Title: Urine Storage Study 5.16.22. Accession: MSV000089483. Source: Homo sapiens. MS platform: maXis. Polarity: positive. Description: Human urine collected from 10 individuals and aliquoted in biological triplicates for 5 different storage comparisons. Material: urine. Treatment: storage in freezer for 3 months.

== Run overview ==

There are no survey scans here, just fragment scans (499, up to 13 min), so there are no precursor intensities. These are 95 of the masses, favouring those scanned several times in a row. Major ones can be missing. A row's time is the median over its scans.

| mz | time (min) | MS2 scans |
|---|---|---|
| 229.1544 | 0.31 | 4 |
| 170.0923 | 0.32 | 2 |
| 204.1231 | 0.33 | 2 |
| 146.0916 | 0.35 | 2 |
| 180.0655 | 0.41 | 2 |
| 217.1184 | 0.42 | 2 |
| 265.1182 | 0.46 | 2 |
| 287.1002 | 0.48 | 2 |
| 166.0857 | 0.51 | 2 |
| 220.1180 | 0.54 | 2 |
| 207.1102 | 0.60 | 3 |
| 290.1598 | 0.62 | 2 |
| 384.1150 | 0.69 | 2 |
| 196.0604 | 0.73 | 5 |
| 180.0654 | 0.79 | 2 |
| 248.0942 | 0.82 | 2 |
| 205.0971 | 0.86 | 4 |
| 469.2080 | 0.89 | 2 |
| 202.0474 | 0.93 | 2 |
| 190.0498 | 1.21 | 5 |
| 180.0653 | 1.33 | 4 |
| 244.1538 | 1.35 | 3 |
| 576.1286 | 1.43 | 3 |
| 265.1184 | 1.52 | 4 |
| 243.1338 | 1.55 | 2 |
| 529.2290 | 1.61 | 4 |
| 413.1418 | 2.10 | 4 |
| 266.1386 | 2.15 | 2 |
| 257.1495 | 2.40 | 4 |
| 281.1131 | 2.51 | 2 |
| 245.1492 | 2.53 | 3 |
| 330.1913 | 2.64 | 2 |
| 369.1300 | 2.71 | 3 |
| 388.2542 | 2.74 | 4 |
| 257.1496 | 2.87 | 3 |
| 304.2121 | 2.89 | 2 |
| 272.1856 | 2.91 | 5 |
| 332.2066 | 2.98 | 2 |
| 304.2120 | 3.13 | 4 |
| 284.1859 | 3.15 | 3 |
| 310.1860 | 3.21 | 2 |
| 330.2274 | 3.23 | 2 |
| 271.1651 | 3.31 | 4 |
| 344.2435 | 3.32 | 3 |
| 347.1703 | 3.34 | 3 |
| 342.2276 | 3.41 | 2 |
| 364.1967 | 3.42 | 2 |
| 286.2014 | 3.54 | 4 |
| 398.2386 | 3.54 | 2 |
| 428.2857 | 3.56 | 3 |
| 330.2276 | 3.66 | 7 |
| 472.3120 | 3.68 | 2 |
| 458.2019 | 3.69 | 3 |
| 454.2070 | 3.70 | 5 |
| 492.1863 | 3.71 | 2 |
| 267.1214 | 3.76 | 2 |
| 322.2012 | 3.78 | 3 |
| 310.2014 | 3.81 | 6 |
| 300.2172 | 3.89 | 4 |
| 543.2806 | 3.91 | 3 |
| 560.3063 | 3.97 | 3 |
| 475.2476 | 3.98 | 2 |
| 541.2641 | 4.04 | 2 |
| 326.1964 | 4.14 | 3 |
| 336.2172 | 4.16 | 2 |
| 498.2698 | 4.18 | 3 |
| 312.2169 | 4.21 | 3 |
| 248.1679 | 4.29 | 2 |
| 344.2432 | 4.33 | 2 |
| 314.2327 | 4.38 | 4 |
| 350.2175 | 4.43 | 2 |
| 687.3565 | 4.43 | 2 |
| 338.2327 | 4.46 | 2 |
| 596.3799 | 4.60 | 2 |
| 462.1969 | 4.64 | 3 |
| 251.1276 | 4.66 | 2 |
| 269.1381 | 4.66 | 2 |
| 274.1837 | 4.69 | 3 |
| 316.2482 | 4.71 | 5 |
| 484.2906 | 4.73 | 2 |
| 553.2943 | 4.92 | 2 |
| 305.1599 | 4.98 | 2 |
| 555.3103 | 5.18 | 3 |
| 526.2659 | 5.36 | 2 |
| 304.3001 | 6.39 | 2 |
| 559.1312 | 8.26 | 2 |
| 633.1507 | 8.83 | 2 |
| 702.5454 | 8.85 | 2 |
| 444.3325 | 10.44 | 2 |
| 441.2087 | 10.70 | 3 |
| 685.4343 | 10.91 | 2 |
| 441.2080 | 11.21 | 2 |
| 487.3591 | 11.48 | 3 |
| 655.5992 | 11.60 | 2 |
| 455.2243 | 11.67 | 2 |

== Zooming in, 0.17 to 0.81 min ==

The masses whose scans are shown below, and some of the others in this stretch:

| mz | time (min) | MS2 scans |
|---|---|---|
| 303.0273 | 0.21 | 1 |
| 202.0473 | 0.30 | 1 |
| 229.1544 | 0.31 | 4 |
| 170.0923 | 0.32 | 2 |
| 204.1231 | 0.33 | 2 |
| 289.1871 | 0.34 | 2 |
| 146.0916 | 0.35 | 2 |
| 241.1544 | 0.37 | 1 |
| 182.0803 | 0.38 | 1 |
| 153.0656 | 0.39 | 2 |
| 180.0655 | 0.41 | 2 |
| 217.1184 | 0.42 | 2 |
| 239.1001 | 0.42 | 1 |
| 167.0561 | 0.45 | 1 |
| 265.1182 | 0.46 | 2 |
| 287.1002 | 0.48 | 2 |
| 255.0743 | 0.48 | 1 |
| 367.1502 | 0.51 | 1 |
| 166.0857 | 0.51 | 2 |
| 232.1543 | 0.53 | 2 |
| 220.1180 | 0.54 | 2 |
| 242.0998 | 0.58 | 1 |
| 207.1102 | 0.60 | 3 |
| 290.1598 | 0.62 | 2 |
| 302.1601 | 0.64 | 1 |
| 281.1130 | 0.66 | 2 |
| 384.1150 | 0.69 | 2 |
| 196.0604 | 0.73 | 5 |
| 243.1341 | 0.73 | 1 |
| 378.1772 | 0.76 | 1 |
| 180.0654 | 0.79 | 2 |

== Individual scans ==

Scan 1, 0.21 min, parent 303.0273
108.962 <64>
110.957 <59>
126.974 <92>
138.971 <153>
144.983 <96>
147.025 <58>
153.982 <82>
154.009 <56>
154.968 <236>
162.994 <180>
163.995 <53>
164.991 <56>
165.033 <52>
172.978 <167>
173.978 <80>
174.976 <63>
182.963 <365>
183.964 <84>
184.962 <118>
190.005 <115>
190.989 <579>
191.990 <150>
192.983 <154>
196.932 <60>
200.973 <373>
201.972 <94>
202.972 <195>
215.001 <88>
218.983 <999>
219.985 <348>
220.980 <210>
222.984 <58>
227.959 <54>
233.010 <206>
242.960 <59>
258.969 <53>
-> Reads as inorganic or metal-containing ion. (p = 0.80)

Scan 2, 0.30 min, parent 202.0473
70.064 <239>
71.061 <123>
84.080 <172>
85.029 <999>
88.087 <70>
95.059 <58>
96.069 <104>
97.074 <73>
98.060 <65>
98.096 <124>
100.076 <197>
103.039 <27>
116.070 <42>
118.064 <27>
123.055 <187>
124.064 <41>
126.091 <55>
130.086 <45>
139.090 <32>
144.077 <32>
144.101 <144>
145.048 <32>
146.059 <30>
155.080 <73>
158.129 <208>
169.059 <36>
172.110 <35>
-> Ion formula C9H9NNaO3+; adduct and structure open. This ion alone may not settle the call. Some main peaks are unassigned, so the spectrum may be mixed.

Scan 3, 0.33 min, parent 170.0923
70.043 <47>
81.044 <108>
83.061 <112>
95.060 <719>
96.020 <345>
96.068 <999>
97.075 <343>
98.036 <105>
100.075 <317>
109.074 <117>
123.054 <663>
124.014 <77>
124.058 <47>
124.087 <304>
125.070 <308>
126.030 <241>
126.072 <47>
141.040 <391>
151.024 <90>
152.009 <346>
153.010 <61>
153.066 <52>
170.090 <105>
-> Likely formula C7H11N3O2 ([M+H]+, ion C7H12N3O2+). This scan alone may not settle the call. (p = 0.90).
Structure candidates for C7H11N3O2 [M+H]+, most likely first: 3-methylhistidine, Cn1cncc1CC(N)C(=O)O 0.21 | 1-Methyl-L-histidine, Cn1cnc(CC(N)C(=O)O)c1 0.05 | not listed 0.74
Annotated peaks: 170.090 precursor | 153.066 C7H9N2O2+ loss of NH3 | 126.030 C4H4N3O2+ loss of C3H8 | 125.070 C6H9N2O+ loss of CH3NO | 124.087 C6H10N3+ loss of CH2O2 | 123.054 C6H7N2O+ loss of CH5NO | 100.075 C5H10NO+ loss of C2H2N2O | 98.036 C3H4N3O+ loss of C4H8O | 97.075 C5H9N2+ loss of C2H3NO2 | 96.020 C3H2N3O+ loss of C4H10O | 95.060 C5H7N2+ loss of C2H5NO2 | 83.061 C4H7N2+ loss of C3H5NO2 | 81.044 C4H5N2+ loss of C3H7NO2

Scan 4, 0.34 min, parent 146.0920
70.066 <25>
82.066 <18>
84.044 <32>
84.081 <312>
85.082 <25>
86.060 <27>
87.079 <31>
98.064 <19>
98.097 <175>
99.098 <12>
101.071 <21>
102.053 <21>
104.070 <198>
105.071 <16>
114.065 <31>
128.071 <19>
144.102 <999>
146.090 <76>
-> Best ion formula, uncertain: C5H12N3O2+. This scan alone may not settle the call. Some main peaks are unassigned, so the spectrum may be mixed.

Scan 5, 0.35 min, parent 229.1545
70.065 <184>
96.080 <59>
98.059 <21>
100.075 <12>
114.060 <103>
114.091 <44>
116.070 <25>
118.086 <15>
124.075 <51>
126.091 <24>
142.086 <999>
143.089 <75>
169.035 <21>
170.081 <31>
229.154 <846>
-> Tentatively Tmap, CC(C(=O)N1CCCC1C(=O)[O-])[N+](C)(C)C (C11H21N2O3, [M]+). (p = 0.68). Class: Carboxylic acids and derivatives.
Structure candidates for C11H20N2O3 [M]+, most likely first: Tmap, CC(C(=O)N1CCCC1C(=O)[O-])[N+](C)(C)C 0.68 | not listed 0.32
Annotated peaks: 229.154 precursor | 142.086 C7H12NO2+ loss of C4H9NO | 124.075 C7H10NO+ | 114.091 C6H12NO+ | 96.080 C6H10N+ | 70.065 C4H8N+

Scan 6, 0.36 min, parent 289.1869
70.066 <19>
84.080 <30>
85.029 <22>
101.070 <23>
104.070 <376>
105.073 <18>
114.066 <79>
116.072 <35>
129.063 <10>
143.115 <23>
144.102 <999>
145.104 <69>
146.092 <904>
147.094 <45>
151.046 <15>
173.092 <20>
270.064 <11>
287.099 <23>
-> Candidate ion formulas, none certain: C12H25N4O4+ 0.60. Top candidate: [M+H]+ of C12H24N4O4. Assuming C12H25N4O4+: fragments: 146.092 C5H12N3O2+, 144.102 C7H14NO2+, 114.066 C4H8N3O+, 104.070 C4H10NO2+. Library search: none.

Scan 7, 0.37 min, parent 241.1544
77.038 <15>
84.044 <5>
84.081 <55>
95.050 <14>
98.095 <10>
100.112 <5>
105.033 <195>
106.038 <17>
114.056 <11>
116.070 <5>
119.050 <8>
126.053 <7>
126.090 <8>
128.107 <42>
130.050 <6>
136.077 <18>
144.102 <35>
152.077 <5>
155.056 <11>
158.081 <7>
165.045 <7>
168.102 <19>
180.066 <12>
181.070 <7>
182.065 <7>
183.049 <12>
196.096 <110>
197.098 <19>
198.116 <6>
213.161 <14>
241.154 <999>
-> Best ion formula, uncertain: C12H21N2O3+. (p = 0.77). Class: Benzene and substituted derivatives.
Annotated peaks: 241.154 precursor | 196.096 C10H14NO3+ loss of C2H7N | 168.102 C9H14NO2+ loss of C3H7NO | 144.102 C7H14NO2+ loss of C5H7NO | 128.107 C7H14NO+ | 114.056 C5H8NO2+ | 105.033 C7H5O+ | 98.095 C6H12N+ | 95.050 C6H7O+ | 84.081 C5H10N+ | 77.038 C6H5+

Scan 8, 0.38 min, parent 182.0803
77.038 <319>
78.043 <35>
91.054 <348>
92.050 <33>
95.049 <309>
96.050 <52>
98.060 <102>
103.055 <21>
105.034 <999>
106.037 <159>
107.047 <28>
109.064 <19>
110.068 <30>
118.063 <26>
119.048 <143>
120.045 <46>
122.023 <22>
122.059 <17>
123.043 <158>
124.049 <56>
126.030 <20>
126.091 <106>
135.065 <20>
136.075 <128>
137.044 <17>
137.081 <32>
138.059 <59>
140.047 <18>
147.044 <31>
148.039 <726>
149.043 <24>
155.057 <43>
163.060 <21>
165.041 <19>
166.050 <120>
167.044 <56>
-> Ion formula C9H12NO3+; adduct and structure open. (p = 0.92).
Annotated peaks: 166.050 C8H8NO3+ loss of CH4 | 148.039 C8H6NO2+ | 136.075 C8H10NO+ loss of CH2O2 | 126.091 C7H12NO+ loss of C2O2 | 123.043 C7H7O2+ loss of C2H5NO | 120.045 C7H6NO+ loss of C2H6O2 | 105.034 C7H5O+ loss of C2H7NO2 | 98.060 C5H8NO+ loss of C4H4O2 | 95.049 C6H7O+ loss of C3H5NO2 | 91.054 C7H7+ loss of C2H5NO3 | 77.038 C6H5+

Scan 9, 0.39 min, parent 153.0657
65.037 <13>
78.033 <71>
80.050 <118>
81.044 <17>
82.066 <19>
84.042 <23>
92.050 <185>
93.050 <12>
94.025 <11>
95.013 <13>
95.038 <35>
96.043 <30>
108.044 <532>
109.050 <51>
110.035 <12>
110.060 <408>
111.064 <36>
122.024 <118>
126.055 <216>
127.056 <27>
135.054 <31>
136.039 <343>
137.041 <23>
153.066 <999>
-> Elutes with scan 3, and the two masses fit one molecule, C7H11N3O2, as [M+H]+ there and [M+H-NH3]+ here. Going by this scan only: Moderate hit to N1-Methyl-2-pyridone-5-carboxamide, c1(=O)ccc(C(=N)O)cn1C; C7H8N2O2 as [M+H]+. The formula is firmer than the structure. Compound class: Pyridines and derivatives.
Annotated peaks: 153.066 precursor | 136.039 C7H6NO2+ loss of NH3 | 122.024 C6H4NO2+ loss of CH5N | 110.060 C6H8NO+ loss of HNCO | 108.044 C6H6NO+ loss of CH3NO | 92.050 C6H6N+ loss of CH3NO2 | 82.066 C5H8N+ loss of C2HNO2 | 80.050 C5H6N+ loss of C2H3NO2 | 78.033 C5H4N+ loss of C2H5NO2

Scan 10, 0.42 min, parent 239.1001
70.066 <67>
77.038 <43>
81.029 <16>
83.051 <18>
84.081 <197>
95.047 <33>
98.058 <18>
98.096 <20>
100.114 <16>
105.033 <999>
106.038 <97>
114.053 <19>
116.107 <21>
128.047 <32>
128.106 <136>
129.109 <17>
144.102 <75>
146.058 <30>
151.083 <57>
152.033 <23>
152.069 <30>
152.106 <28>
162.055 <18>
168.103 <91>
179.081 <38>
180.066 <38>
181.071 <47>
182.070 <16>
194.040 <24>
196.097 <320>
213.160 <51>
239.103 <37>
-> Likely formula C9H16N2O4 ([M+Na]+, ion C9H16N2NaO4+). (p = 0.92). Class: Carboxylic acids and derivatives. This ion alone may not settle the call.
Annotated peaks: 239.103 precursor | 151.083 C6H12N2NaO+ loss of C3H4O3 | 144.102 C7H14NO2+ loss of C2H2NNaO2 | 128.106 C7H14NO+ | 105.033 C7H5O+ | 84.081 C5H10N+ | 77.038 C6H5+ | 70.066 C4H8N+

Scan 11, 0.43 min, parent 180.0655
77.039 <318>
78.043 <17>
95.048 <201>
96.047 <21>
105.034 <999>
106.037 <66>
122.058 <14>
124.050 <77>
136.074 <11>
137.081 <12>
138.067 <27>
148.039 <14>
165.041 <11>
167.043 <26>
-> Ion formula C9H10NO3+; adduct and structure open. This scan alone may not settle the call. (p = 0.98).
Annotated peaks: 105.034 C7H5O+ loss of C2H5NO2 | 95.048 C6H7O+ loss of C3H3NO2 | 77.039 C6H5+

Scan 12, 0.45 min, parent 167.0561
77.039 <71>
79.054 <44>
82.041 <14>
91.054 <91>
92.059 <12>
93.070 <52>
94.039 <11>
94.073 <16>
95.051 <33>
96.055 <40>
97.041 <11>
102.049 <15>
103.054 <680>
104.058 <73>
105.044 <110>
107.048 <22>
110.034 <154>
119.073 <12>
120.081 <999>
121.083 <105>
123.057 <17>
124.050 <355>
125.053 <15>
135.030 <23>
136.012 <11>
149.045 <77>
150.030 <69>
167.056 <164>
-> Ion formula C6H7N4O2+; adduct and structure open. Some main peaks are unassigned, so the spectrum may be mixed.

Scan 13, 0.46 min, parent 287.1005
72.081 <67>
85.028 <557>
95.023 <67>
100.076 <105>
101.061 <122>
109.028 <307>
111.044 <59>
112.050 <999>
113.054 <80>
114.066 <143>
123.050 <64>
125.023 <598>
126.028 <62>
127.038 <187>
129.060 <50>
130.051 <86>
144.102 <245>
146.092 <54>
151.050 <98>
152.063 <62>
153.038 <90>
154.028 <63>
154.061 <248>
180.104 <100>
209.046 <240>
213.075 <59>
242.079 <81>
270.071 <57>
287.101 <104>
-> [M+Na]+ of C13H16N2O4, probably Phenylacetylglutamine, NC(=O)CCC(NC(=O)Cc1ccccc1)C(=O)O. This scan alone may not settle the call. (p = 0.84).
Structure candidates for C13H16N2O4 [M+Na]+, most likely first: Phenylacetylglutamine, NC(=O)CCC(NC(=O)Cc1ccccc1)C(=O)O 0.84 | not listed 0.16
Annotated peaks: 287.101 precursor | 242.079 C12H13NNaO3+ loss of CH3NO | 151.050 C7H7N2O2+ | 144.102 C7H14NO2+ | 127.038 C6H7O3+ | 125.023 C6H5O3+ | 111.044 C6H7O2+ | 109.028 C6H5O2+ | 100.076 C5H10NO+ | 85.028 C4H5O2+ | 72.081 C4H10N+

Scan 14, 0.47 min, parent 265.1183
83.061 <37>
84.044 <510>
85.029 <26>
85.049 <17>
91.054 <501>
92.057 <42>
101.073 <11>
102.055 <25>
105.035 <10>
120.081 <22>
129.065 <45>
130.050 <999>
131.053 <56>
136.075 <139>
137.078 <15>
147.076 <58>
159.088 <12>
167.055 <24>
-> Elutes with scan 13, and together they fit one molecule, C13H16N2O4, as [M+Na]+ there and [M+H]+ here. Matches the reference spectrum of Phenylacetylglutamine. Formula C13H16N2O4, ion [M+H]+, structure NC(=O)CCC(NC(=O)Cc1ccccc1)C(=O)O. Class: Organic acids and derivatives / Carboxylic acids and derivatives.
Annotated peaks: 147.076 C5H11N2O3+ (piece *NC(CCC(N)=O)C(=O)O) | 136.075 C8H10NO+ (piece *NC(=O)Cc1ccccc1) | 130.050 C5H8NO3+ (piece *C(CCC(N)=O)C(=O)O) | 129.065 C5H9N2O2+ | 102.055 C4H8NO2+ | 91.054 C7H7+ benzyl/tropylium | 84.044 C4H6NO+ | 83.061 C4H7N2+

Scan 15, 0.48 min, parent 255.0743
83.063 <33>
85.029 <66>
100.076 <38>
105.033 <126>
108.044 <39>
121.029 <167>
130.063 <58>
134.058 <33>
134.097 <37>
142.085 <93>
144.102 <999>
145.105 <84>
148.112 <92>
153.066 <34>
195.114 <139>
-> Appears at about the same time as scan 10, and together they fit one molecule, C9H16N2O4, as [M+Na]+ there and [M+K]+ here. The ion is then C9H16KN2O4+.
Annotated peaks: 144.102 C7H14NO2+ | 142.085 C7H12NO2+ | 121.029 C7H5O2+ | 105.033 C7H5O+

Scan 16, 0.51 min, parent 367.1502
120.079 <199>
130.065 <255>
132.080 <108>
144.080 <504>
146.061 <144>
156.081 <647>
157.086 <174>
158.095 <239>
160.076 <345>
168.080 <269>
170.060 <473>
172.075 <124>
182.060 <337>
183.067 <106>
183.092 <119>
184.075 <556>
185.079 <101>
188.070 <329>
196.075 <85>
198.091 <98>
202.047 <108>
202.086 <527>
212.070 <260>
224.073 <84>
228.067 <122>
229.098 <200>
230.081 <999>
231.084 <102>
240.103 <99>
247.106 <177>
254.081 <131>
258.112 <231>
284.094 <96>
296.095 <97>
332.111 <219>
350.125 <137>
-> Precursor loses H2O + NH3 to 332.111. Candidate ion formulas, none certain: C17H23N2O7+ 0.87. Top candidate: [M+H]+ of C17H22N2O7. Assuming C17H23N2O7+: fragment formulas: 332.111 C17H18NO6+, 258.112 C15H16NO3+, 254.081 C15H12NO3+, 247.106 C13H15N2O3+, 230.081 C13H12NO3+, 202.086 C12H12NO2+, 198.091 C13H12NO+, 196.075 C13H10NO+, 188.070 C11H10NO2+, 184.075 C12H10NO+, 183.092 C12H11N2+, 182.060 C12H8NO+, 172.075 C11H10NO+, 170.060 C11H8NO+, 168.080 C12H10N+, 160.076 C10H10NO+, 156.081 C11H10N+, 146.061 C9H8NO+, 144.080 C10H10N+, 132.080 C9H10N+, 130.065 C9H8N+. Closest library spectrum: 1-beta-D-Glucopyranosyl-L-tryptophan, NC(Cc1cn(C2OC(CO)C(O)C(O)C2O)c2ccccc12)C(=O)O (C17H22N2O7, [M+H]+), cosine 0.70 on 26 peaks; too weak to name it.

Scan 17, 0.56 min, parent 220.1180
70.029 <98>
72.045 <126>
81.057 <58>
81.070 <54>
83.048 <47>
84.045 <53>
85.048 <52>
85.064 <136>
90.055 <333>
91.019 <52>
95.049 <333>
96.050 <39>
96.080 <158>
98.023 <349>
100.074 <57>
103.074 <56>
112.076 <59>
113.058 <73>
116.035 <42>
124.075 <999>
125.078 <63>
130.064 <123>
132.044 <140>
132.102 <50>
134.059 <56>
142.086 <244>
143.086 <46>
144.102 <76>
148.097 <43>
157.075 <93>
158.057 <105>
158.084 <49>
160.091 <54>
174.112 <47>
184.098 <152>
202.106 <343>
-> Best structure, with high confidence: pantothenic acid, CC(C)(CO)C(O)C(=O)NCCC(=O)O (C9H17NO5, [M+H]+). (p = 0.92). Class: Organooxygen compounds.
Structure candidates for C9H17NO5 [M+H]+, most likely first: pantothenic acid, CC(C)(CO)C(O)C(=O)NCCC(=O)O 0.92 | not listed 0.08
Annotated peaks: 174.112 C8H16NO3+ loss of CH2O2 | 148.097 C6H14NO3+ (piece *NC(=O)C(O)C(C)(C)CO) | 144.102 C7H14NO2+ loss of C2H4O3 | 142.086 C7H12NO2+ loss of C2H6O3 | 134.059 C8H8NO+ | 132.102 C6H14NO2+ loss of C3H4O3 | 132.044 C8H6NO+ | 130.064 C9H8N+ | 124.075 C7H10NO+ | 116.035 C4H6NO3+ (piece *C(=O)NCCC(=O)O) | 112.076 C6H10NO+ | 103.074 C5H11O2+ (piece *C(O)C(C)(C)CO) | 98.023 C4H4NO2+ | 96.080 C6H10N+ | 95.049 C6H7O+ | 90.055 C3H8NO2+ | 85.064 C5H9O+ | 84.045 C4H6NO+ | 83.048 C5H7O+ | 81.070 C6H9+ | 72.045 C3H6NO+ | 70.029 C3H4NO+

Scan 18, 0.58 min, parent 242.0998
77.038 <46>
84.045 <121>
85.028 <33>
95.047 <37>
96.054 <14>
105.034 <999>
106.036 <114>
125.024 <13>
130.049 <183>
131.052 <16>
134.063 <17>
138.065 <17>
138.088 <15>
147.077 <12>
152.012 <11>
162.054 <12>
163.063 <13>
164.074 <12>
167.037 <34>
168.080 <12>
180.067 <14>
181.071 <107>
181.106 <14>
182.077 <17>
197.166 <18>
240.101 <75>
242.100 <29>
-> Appears at about the same time as scan 17, and the two masses fit one molecule, C9H17NO5, as [M+H]+ there and [M+Na]+ here. [M+Na]+ of C9H17NO5, probably pantothenic acid, CC(C)(CO)C(O)C(=O)NCCC(=O)O. (p = 0.88). Class: Organooxygen compounds. This ion alone may not settle the call.
Annotated peaks: 242.100 precursor | 130.049 C5H8NO3+ | 105.034 C7H5O+ | 84.045 C4H6NO+ | 77.038 C6H5+

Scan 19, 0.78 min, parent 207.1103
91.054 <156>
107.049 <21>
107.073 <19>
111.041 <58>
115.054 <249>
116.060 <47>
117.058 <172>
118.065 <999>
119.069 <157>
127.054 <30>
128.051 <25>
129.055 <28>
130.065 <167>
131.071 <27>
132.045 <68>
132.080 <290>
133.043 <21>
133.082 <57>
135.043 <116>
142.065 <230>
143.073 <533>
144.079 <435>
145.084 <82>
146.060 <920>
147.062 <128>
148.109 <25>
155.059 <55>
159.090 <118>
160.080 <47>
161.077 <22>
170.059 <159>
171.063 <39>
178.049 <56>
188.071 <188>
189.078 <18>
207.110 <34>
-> [M+Na]+ of C9H16N2O2, probably N-[3-(2-oxopyrrolidin-1-yl)propyl]acetamide, CC(=O)NCCCN1CCCC1=O. This ion alone may not settle the call. (p = 0.73).
Annotated peaks: 207.110 precursor | 159.090 C8H12N2Na+ loss of CH4O2 | 144.079 C8H11NNa+ loss of CH5NO2 | 132.080 C9H10N+ | 130.065 C9H8N+ | 118.065 C8H8N+ | 117.058 C8H7N+• | 115.054 C9H7+ | 111.041 C4H8NaO2+ loss of C5H8N2 | 91.054 C7H7+

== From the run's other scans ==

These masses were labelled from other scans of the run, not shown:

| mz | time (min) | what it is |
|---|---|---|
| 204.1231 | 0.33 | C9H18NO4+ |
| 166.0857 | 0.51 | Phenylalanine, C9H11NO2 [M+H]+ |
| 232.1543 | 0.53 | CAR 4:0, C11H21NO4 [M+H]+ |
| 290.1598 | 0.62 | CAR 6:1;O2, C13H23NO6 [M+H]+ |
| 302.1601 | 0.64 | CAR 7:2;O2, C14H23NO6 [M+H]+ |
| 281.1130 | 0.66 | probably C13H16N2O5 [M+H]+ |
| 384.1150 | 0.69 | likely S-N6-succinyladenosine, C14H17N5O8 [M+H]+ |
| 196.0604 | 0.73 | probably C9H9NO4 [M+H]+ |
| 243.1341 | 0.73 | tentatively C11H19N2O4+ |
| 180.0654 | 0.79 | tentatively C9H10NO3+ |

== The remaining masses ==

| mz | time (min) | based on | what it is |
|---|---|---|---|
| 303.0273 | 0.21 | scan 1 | probably an inorganic or metal-containing ion |
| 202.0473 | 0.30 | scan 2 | probably C9H9NNaO3+ (the spectrum may be mixed) |
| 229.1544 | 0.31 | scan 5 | tentatively Tmap, C11H21N2O3 [M]+ |
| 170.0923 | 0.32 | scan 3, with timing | probably [M+NH4]+ of the molecule that gives 153.0656 (tentatively N1-Methyl-2-pyridone-5-carboxamide or an isomer) |
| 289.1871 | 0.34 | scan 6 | unknown |
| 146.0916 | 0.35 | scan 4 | tentatively C5H12N3O2+ (the spectrum may be mixed) |
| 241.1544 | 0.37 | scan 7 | tentatively C12H21N2O3+ |
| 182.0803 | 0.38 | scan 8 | C9H12NO3+ |
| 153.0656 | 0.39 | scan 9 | tentatively N1-Methyl-2-pyridone-5-carboxamide or an isomer, C7H8N2O2 [M+H]+ |
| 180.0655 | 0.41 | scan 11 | probably C9H10NO3+ |
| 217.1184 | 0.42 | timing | probably [M+H]+ of the molecule that gives 239.1001 (C9H16N2O4) |
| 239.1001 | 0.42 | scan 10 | probably C9H16N2O4 [M+Na]+ |
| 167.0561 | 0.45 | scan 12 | probably C6H7N4O2+ (the spectrum may be mixed) |
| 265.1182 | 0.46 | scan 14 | putatively Phenylacetylglutamine, C13H16N2O4 [M+H]+ |
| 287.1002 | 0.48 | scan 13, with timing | probably [M+Na]+ of the molecule that gives 265.1182 (putatively Phenylacetylglutamine) |
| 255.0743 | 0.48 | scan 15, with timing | probably [M+K]+ of the molecule that gives 239.1001 (C9H16N2O4) |
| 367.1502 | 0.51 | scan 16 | unknown |
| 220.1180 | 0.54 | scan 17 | pantothenic acid, C9H17NO5 [M+H]+ |
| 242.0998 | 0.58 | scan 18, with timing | probably [M+Na]+ of the molecule that gives 220.1180 (pantothenic acid) |
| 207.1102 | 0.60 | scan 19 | likely N-[3-(2-oxopyrrolidin-1-yl)propyl]acetamide, C9H16N2O2 [M+Na]+ |
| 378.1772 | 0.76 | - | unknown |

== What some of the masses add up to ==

- At 0.39 min, 2 masses probably come from one molecule, tentatively N1-Methyl-2-pyridone-5-carboxamide or an isomer (C7H8N2O2): 153.0656 [M+H]+ and 170.0923 [M+NH4]+.
- At 0.42 min, 3 masses probably come from one molecule, C9H16N2O4: 239.1001 [M+Na]+, 217.1184 [M+H]+ and 255.0743 [M+K]+.
- At 0.46 min, 2 masses probably come from one molecule, putatively Phenylacetylglutamine (C13H16N2O4): 265.1182 [M+H]+ and 287.1002 [M+Na]+.
- At 0.54 min, 2 masses probably come from one molecule, pantothenic acid (C9H17NO5): 220.1180 [M+H]+ and 242.0998 [M+Na]+.